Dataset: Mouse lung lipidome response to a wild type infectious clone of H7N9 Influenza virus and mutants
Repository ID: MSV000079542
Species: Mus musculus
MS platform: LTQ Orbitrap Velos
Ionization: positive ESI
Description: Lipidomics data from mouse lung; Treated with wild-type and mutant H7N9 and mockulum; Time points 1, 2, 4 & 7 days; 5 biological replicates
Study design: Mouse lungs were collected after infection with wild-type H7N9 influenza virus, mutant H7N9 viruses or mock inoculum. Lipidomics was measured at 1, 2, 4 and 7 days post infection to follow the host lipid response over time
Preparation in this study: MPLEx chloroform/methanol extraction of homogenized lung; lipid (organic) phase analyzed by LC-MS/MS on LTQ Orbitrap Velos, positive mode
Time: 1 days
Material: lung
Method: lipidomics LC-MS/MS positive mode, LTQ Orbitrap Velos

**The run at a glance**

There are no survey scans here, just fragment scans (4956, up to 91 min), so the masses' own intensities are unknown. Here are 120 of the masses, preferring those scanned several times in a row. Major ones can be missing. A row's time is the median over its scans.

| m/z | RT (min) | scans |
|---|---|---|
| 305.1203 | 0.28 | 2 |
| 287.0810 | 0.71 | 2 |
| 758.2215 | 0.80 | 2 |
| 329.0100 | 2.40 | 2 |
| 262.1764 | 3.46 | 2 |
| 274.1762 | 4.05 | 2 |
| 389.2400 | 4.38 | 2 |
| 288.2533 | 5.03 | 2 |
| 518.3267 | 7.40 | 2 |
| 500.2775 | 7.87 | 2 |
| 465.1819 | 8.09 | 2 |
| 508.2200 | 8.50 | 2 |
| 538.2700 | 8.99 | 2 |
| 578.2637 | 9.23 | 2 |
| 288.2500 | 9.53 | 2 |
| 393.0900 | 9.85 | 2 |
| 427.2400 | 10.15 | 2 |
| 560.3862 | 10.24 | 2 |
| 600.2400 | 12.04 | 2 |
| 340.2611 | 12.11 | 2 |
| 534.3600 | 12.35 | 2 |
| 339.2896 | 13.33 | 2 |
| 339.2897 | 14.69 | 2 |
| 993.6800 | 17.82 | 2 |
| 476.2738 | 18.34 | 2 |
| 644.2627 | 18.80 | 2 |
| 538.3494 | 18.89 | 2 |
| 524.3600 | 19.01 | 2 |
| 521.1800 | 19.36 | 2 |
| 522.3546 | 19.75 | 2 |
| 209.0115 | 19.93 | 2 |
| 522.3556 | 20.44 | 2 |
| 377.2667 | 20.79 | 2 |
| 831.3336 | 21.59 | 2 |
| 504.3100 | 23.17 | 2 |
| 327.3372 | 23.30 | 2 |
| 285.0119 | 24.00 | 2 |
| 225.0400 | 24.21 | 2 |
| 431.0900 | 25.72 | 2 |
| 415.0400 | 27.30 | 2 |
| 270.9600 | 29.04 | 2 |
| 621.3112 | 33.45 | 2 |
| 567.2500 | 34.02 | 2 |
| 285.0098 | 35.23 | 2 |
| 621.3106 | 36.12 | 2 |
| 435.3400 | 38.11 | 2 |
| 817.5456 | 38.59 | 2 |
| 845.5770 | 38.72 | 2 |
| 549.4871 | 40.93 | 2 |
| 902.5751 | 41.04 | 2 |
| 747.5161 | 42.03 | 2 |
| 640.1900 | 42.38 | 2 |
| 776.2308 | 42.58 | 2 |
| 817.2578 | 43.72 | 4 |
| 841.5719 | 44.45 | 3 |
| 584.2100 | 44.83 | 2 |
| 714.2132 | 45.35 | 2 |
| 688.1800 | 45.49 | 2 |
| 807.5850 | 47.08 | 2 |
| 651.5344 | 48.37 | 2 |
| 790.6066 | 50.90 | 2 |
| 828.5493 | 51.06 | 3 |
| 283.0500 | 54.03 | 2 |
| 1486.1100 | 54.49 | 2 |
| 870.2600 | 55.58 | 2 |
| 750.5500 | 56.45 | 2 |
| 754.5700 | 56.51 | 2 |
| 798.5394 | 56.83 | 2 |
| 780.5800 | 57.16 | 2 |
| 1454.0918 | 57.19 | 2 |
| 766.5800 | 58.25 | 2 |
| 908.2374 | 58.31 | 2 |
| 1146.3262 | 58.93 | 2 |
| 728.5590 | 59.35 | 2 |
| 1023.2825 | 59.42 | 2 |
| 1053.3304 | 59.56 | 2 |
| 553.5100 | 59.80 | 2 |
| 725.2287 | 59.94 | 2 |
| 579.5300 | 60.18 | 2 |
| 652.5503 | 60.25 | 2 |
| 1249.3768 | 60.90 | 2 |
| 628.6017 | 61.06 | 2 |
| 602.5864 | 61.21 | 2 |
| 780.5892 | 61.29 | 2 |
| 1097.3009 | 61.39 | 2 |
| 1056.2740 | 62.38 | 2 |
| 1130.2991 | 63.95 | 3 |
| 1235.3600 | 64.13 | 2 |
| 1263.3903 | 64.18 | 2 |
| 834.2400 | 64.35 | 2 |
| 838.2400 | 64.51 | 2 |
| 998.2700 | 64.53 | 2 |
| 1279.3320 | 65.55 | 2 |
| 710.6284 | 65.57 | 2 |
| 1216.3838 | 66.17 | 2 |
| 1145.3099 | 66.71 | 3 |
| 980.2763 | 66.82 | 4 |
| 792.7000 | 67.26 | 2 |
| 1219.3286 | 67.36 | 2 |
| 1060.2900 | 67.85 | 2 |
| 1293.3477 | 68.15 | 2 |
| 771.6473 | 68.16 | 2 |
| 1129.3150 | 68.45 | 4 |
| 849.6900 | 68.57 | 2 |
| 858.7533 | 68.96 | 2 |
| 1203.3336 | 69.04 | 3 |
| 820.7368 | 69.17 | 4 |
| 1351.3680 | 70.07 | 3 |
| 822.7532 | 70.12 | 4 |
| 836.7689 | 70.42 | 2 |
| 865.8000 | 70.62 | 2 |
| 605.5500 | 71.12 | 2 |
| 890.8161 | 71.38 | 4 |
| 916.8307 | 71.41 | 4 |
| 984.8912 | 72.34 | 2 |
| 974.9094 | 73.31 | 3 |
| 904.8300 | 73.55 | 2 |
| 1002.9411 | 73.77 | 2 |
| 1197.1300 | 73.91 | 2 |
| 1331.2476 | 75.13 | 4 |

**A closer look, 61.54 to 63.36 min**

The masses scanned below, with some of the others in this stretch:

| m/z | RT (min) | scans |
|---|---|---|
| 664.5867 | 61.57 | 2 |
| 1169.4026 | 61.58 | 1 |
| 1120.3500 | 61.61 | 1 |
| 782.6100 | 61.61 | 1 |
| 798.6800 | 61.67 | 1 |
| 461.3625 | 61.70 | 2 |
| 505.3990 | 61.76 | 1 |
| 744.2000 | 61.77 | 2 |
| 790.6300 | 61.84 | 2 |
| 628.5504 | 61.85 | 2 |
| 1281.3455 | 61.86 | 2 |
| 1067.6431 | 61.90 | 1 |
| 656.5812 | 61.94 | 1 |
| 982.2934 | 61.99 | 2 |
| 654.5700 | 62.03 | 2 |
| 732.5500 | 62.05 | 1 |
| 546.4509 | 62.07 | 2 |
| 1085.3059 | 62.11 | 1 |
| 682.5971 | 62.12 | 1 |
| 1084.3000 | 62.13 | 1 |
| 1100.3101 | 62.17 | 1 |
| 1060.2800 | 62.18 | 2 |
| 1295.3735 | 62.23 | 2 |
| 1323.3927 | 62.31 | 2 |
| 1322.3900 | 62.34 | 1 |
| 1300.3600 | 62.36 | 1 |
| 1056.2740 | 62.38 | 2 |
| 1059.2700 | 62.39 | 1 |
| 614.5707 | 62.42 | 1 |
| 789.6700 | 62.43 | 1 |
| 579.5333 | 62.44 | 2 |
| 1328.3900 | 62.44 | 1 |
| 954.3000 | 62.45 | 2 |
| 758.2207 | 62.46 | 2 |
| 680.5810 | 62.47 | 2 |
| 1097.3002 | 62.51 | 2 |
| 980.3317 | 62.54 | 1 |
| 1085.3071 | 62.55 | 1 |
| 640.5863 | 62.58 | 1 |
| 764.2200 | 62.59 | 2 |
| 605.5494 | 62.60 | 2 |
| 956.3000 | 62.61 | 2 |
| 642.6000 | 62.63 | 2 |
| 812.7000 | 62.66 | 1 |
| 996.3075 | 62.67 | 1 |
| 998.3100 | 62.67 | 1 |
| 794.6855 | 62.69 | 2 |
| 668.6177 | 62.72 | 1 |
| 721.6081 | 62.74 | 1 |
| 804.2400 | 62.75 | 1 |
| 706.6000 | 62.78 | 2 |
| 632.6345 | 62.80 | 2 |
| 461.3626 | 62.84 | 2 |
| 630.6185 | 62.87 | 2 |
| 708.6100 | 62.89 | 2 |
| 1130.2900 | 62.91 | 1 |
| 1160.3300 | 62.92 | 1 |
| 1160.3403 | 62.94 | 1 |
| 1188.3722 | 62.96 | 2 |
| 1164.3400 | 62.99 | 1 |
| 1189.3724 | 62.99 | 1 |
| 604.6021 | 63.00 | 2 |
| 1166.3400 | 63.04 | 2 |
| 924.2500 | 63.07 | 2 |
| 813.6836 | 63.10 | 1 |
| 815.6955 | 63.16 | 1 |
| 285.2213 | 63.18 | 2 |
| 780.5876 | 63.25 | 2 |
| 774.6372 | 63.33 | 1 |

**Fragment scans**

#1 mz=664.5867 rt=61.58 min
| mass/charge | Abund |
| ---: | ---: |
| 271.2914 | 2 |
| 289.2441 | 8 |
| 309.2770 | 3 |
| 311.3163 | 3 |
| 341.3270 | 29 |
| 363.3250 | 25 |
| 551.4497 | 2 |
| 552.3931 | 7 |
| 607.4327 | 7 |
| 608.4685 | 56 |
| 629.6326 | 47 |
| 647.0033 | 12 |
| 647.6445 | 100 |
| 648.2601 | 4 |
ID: Likely inorganic or metal-containing ion. Estimated probability 0.80.

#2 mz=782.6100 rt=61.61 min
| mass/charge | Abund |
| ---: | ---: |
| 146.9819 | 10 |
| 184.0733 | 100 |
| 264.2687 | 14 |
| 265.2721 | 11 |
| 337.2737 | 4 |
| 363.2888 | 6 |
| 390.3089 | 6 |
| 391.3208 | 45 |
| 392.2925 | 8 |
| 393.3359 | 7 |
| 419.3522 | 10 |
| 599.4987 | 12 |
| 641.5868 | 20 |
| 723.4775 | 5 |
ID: Ion formula probably C45H85NO7P+. This scan alone may not settle the call. Estimated probability 0.66.
Peak assignments: 184.0733: C5H15NO4P+; 264.2687: C18H34N+; 337.2737: C21H37O3+; 363.2888: C23H39O3+; 391.3208: C25H43O3+; 392.2925: C20H43NO4P+; 393.3359: C25H45O3+; 419.3522: C27H47O3+; 641.5868: C43H77O3+ (C2H8NO4P lost)

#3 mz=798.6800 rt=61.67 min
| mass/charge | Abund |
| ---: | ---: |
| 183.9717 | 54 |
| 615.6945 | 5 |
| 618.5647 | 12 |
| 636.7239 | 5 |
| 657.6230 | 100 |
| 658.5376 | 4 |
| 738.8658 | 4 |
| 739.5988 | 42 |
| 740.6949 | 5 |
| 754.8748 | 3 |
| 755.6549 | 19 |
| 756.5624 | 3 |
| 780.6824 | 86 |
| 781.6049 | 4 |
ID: Ion formula probably C47H92NO8+.

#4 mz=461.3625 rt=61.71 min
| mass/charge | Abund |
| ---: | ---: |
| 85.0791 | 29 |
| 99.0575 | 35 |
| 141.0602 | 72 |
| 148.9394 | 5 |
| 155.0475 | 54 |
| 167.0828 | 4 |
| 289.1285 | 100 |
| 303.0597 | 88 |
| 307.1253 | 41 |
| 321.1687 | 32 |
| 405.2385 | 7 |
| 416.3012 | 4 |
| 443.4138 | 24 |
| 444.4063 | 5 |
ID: The ion is C29H49O4+. This scan alone may not settle the call. Much of the strong signal is not assigned to this ion.

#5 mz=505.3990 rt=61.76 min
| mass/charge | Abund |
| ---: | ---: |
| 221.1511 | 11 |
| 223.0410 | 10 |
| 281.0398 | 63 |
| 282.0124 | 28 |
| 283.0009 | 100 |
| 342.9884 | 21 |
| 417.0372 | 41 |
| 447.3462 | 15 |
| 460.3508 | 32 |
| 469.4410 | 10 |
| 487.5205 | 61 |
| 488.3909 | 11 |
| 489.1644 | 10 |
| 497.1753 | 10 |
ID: Likely siloxane background ion. This scan alone may not settle the call. Estimated probability 0.93.

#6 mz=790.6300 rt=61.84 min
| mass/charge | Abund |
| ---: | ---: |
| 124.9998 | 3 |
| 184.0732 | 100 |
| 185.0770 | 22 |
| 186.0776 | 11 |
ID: The ion is C44H89NO8P+. Estimated probability 1.00. Likely class: Glycerophospholipids.
Peak assignments: 184.0732: C5H15NO4P+

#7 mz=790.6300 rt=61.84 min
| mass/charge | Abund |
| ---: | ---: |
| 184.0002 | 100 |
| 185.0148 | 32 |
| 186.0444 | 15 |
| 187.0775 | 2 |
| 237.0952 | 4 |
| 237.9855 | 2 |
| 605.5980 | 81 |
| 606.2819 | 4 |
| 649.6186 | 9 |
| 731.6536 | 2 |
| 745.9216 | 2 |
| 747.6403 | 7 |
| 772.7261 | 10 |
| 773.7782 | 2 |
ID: The ion is C44H89NO8P+. Estimated probability 0.93. Likely class: Glycerophospholipids.
Peak assignments: 184.0002: C3H7NO6P+; 186.0444: C8H11O3P+•

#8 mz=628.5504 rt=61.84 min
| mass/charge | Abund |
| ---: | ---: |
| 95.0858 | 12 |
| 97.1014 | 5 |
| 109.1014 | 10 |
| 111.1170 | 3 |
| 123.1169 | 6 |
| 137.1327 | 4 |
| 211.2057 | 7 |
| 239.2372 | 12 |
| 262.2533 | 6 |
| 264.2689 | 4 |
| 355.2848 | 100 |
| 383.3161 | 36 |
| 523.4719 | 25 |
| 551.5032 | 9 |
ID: Likely formula C37H70O6 ([M+NH4]+, ion C37H74NO6+). Estimated probability 0.97. Likely class: Glycerolipids.
Peak assignments: 95.0858: C7H11+; 97.1014: C7H13+; 109.1014: C8H13+; 123.1169: C9H15+; 137.1327: C10H17+; 211.2057: C14H27O+; 239.2372: C16H31O+; 262.2533: C18H32N+; 355.2848: C21H39O4+; 383.3161: C23H43O4+; 523.4719: C33H63O4+ (C4H11NO2 lost); 551.5032: C35H67O4+ (C2H7NO2 lost)

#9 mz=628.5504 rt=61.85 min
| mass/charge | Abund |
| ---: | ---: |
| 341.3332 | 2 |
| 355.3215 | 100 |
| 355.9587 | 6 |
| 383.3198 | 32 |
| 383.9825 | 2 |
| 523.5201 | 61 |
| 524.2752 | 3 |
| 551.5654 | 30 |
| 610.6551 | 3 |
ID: Ion formula probably C37H74NO6+. Estimated probability 0.81. Likely class: Glycerolipids.
Peak assignments: 355.3215: C22H43O3+

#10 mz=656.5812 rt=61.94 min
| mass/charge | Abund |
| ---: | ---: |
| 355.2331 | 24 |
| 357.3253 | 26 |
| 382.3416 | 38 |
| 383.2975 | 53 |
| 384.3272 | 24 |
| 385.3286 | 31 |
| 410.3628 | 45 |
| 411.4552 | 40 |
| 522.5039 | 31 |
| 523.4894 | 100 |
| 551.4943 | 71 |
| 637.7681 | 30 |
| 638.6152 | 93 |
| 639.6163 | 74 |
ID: Ion formula probably C39H78NO6+.

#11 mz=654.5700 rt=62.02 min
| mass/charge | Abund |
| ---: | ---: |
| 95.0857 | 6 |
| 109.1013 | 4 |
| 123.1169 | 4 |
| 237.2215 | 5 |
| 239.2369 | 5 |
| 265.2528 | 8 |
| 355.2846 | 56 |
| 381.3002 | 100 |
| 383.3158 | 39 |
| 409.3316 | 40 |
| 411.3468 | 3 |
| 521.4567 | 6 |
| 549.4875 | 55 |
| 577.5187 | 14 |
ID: [M+NH4]+ of TG 36:1, C39H72O6 (rule-based lipid annotation).
Peak assignments: 95.0857: C7H11+; 109.1013: C8H13+; 237.2215: C16H29O+; 239.2369: C16H31O+; 265.2528: C18H33O+; 355.2846: C21H39O4+; 381.3002: C23H41O4+; 383.3158: C23H43O4+; 409.3316: C25H45O4+; 521.4567: C33H61O4+ (C6H15NO2 lost); 549.4875: C35H65O4+ (C4H11NO2 lost); 577.5187: C37H69O4+ (C2H7NO2 lost)

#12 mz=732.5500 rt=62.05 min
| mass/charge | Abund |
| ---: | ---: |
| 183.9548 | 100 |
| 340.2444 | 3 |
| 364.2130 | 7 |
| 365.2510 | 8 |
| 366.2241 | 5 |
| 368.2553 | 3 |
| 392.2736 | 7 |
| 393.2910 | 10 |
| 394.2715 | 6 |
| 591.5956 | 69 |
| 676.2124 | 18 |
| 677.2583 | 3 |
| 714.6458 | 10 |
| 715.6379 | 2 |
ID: Ion formula probably C40H79NO8P+. This scan alone may not settle the call. Estimated probability 0.75.
Peak assignments: 364.2130: C20H30NO5+; 394.2715: C19H41NO5P+

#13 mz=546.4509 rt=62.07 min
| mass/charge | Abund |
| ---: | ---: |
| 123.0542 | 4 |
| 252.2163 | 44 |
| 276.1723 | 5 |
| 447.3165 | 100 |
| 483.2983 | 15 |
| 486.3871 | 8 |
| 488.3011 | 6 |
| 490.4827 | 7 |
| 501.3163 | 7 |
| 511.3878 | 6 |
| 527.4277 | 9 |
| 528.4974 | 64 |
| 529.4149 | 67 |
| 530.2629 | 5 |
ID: Ion formula probably C34H60NO4+. This scan alone may not settle the call. Much of the strong signal is not assigned to this ion.

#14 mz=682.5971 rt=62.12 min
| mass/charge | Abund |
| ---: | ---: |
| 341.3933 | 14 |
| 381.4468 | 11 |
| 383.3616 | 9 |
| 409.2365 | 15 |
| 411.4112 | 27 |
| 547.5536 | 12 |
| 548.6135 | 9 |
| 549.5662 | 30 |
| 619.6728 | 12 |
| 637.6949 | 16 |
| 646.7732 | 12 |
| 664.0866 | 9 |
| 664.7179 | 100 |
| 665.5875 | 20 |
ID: Likely siloxane background ion. This scan alone may not settle the call. Estimated probability 0.89.

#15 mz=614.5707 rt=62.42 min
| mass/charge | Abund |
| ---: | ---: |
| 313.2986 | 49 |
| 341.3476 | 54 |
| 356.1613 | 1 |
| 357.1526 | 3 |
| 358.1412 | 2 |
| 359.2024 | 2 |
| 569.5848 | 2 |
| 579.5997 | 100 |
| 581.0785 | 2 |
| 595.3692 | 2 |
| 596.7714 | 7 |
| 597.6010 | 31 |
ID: Ion formula probably C37H76NO5+. This scan alone may not settle the call. Much of the strong signal is not assigned to this ion.

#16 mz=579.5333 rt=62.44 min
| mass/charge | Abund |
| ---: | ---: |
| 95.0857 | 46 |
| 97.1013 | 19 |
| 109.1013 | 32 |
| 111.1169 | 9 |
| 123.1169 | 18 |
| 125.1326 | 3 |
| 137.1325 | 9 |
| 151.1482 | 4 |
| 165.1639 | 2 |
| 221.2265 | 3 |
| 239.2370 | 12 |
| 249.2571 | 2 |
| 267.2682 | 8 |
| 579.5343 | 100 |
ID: The ion is C37H71O4+. Estimated probability 1.00. Likely class: Glycerolipids.
Peak assignments: 95.0857: C7H11+; 97.1013: C7H13+; 109.1013: C8H13+; 111.1169: C8H15+; 123.1169: C9H15+; 125.1326: C9H17+; 137.1325: C10H17+; 151.1482: C11H19+; 165.1639: C12H21+; 221.2265: C16H29+; 239.2370: C16H31O+; 249.2571: C18H33+; 267.2682: C18H35O+; 579.5343: C37H71O4+ (precursor)

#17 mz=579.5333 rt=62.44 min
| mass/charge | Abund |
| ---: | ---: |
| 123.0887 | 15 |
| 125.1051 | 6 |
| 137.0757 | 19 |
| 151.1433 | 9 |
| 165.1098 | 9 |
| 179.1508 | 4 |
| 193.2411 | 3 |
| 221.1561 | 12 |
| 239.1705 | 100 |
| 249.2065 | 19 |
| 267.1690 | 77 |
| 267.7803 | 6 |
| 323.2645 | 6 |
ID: The ion is C37H71O4+. This scan alone may not settle the call.

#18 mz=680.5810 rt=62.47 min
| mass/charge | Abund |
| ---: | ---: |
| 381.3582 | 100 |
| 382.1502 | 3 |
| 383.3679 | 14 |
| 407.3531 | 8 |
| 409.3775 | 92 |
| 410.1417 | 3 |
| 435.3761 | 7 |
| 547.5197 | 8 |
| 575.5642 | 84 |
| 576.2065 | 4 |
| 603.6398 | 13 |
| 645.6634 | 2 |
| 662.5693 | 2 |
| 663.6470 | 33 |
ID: The ion is C41H78NO6+. This scan alone may not settle the call.

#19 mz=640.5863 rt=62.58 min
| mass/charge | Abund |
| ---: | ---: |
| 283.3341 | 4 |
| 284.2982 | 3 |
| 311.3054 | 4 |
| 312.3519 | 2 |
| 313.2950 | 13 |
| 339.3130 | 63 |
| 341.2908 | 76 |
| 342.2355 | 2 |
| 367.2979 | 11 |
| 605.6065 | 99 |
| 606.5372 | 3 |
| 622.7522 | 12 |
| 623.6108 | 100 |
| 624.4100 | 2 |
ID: Ion formula probably C39H78NO5+. Much of the strong signal is not assigned to this ion.

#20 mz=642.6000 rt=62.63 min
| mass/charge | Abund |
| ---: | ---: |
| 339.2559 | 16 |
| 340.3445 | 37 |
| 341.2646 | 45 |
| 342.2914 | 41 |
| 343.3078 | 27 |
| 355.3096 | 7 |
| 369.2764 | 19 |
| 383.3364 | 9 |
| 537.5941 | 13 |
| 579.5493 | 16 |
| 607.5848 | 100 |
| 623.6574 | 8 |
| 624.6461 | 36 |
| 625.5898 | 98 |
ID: Ion formula probably C39H80NO5+. This scan alone may not settle the call. Much of the strong signal is not assigned to this ion.

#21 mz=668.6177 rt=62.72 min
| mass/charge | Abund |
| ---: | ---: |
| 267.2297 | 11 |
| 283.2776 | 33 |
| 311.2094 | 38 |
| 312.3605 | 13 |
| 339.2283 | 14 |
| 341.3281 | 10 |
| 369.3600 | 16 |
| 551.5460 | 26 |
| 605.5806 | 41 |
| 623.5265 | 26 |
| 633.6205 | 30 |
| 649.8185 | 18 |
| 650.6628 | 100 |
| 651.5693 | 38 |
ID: Ion formula probably C41H82NO5+. Much of the strong signal is not assigned to this ion.

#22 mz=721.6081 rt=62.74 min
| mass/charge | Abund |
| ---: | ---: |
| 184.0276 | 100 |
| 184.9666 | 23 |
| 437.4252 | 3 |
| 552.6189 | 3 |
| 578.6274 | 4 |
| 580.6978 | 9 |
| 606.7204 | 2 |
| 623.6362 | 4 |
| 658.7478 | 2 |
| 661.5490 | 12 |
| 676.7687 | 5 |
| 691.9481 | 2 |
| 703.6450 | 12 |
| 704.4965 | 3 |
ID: Ion formula probably C43H81N2O6+. Another ion of the same compound would help confirm this.

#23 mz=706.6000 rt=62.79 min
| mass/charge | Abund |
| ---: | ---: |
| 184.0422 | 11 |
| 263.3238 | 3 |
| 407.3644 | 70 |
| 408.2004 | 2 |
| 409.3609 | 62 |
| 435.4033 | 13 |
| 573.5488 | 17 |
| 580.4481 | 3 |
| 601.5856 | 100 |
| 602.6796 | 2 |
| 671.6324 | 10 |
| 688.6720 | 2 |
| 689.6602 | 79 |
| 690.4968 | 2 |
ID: The ion is C43H80NO6+. This scan alone may not settle the call. Much of the strong signal is not assigned to this ion.

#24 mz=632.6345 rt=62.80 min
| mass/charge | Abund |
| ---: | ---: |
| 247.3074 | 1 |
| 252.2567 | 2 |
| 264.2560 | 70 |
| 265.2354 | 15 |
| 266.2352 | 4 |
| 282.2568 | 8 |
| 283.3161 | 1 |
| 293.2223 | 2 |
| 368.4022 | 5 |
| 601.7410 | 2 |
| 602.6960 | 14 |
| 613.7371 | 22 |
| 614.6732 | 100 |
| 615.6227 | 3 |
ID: The ion is C42H82NO2+. This scan alone may not settle the call. Much of the strong signal is not assigned to this ion.

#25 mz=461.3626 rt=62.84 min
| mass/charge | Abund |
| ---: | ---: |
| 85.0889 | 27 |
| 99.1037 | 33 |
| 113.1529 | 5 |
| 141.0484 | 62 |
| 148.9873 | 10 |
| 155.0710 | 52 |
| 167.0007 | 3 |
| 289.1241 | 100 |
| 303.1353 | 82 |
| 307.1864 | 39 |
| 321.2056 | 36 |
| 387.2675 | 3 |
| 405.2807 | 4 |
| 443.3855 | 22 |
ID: The ion is C29H49O4+. This scan alone may not settle the call. Much of the strong signal is not assigned to this ion.

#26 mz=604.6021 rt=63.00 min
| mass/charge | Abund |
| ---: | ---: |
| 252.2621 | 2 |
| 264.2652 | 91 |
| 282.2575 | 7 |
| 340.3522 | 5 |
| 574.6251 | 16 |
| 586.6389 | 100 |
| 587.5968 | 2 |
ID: Ion formula probably C40H78NO2+. Much of the strong signal is not assigned to this ion.

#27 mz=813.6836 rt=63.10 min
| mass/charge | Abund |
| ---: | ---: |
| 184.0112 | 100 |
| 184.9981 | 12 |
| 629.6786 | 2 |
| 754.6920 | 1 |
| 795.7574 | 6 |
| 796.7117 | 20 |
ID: Ion formula probably C47H94N2O6P+. Another ion of the same compound would help confirm this.

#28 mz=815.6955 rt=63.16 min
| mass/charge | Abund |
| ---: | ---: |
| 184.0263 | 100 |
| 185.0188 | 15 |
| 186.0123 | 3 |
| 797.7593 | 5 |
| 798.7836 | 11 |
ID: Ion formula probably C47H96N2O6P+. This scan alone may not settle the call.

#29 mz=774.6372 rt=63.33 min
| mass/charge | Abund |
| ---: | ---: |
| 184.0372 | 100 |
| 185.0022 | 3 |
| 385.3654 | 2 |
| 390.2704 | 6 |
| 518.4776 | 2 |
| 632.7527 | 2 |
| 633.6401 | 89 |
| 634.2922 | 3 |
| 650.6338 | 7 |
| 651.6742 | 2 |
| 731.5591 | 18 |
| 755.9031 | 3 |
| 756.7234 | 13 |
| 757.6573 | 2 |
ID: Ion formula probably C44H89NO7P+. This scan alone may not settle the call. Estimated probability 0.71.
Peak assignments: 184.0372: C4H11NO5P+

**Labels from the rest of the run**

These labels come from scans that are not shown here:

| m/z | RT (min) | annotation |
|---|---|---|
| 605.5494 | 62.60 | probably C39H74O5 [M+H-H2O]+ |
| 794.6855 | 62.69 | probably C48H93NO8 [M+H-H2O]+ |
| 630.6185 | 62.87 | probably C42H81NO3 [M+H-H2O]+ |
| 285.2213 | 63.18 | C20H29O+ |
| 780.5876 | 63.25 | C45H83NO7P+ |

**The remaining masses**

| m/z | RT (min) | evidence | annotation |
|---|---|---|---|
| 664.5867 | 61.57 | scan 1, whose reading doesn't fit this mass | not assigned |
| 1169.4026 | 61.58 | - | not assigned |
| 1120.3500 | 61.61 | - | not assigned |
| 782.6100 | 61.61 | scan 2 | tentatively C45H85NO7P+ |
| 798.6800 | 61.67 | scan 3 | tentatively C47H92NO8+ |
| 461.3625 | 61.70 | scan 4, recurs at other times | probably C29H49O4+ (the spectrum may be mixed) (perhaps background, or a peak's tail) |
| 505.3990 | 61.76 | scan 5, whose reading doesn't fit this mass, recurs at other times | not assigned (perhaps background, or a peak's tail) |
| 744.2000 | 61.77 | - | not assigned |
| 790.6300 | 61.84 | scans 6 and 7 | C44H89NO8P+ |
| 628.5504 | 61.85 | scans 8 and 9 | probably C37H70O6 [M+NH4]+ |
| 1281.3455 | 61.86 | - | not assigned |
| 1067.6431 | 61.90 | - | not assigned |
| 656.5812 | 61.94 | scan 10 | tentatively C39H78NO6+ |
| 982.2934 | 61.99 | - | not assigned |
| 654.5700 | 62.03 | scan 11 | TG 36:1, C39H72O6 [M+NH4]+ |
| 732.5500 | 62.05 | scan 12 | tentatively C40H79NO8P+ |
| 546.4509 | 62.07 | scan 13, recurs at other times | tentatively C34H60NO4+ (the spectrum may be mixed) (perhaps background, or a peak's tail) |
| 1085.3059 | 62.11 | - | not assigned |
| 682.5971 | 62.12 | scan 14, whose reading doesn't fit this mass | not assigned |
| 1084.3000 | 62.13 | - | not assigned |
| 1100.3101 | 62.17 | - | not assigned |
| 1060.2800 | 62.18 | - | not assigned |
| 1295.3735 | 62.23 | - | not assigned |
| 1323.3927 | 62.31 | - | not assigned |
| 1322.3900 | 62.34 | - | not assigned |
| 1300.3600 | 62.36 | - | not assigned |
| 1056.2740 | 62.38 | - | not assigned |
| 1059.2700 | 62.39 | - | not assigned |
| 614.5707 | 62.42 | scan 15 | tentatively C37H76NO5+ (the spectrum may be mixed) |
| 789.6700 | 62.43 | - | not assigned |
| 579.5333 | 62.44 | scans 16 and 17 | C37H71O4+ |
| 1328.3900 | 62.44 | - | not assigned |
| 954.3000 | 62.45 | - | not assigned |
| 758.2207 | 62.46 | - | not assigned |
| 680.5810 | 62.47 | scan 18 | probably C41H78NO6+ |
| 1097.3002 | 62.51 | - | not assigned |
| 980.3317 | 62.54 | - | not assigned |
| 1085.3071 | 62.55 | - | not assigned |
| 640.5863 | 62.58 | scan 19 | tentatively C39H78NO5+ (the spectrum may be mixed) |
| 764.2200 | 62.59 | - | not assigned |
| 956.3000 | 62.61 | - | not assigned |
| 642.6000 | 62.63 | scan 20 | tentatively C39H80NO5+ (the spectrum may be mixed) |
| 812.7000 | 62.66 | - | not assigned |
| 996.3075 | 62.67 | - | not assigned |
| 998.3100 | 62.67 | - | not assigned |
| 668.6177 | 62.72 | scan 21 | tentatively C41H82NO5+ (the spectrum may be mixed) |
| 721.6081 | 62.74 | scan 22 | tentatively C43H81N2O6+ |
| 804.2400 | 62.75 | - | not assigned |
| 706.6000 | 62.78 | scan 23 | probably C43H80NO6+ (the spectrum may be mixed) |
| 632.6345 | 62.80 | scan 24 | probably C42H82NO2+ (the spectrum may be mixed) |
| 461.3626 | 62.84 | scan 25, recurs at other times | probably C29H49O4+ (the spectrum may be mixed) (perhaps background, or a peak's tail) |
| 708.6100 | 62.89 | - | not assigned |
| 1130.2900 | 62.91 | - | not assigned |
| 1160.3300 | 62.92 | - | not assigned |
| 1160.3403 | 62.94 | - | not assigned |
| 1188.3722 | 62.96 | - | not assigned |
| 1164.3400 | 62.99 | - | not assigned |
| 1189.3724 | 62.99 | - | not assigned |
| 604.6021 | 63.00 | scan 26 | tentatively C40H78NO2+ (the spectrum may be mixed) |
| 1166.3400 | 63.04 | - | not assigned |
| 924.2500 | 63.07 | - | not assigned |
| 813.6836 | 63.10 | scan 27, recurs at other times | tentatively C47H94N2O6P+ (perhaps background, or a peak's tail) |
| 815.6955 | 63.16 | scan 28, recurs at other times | tentatively C47H96N2O6P+ (perhaps background, or a peak's tail) |
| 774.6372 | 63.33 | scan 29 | tentatively C44H89NO7P+ |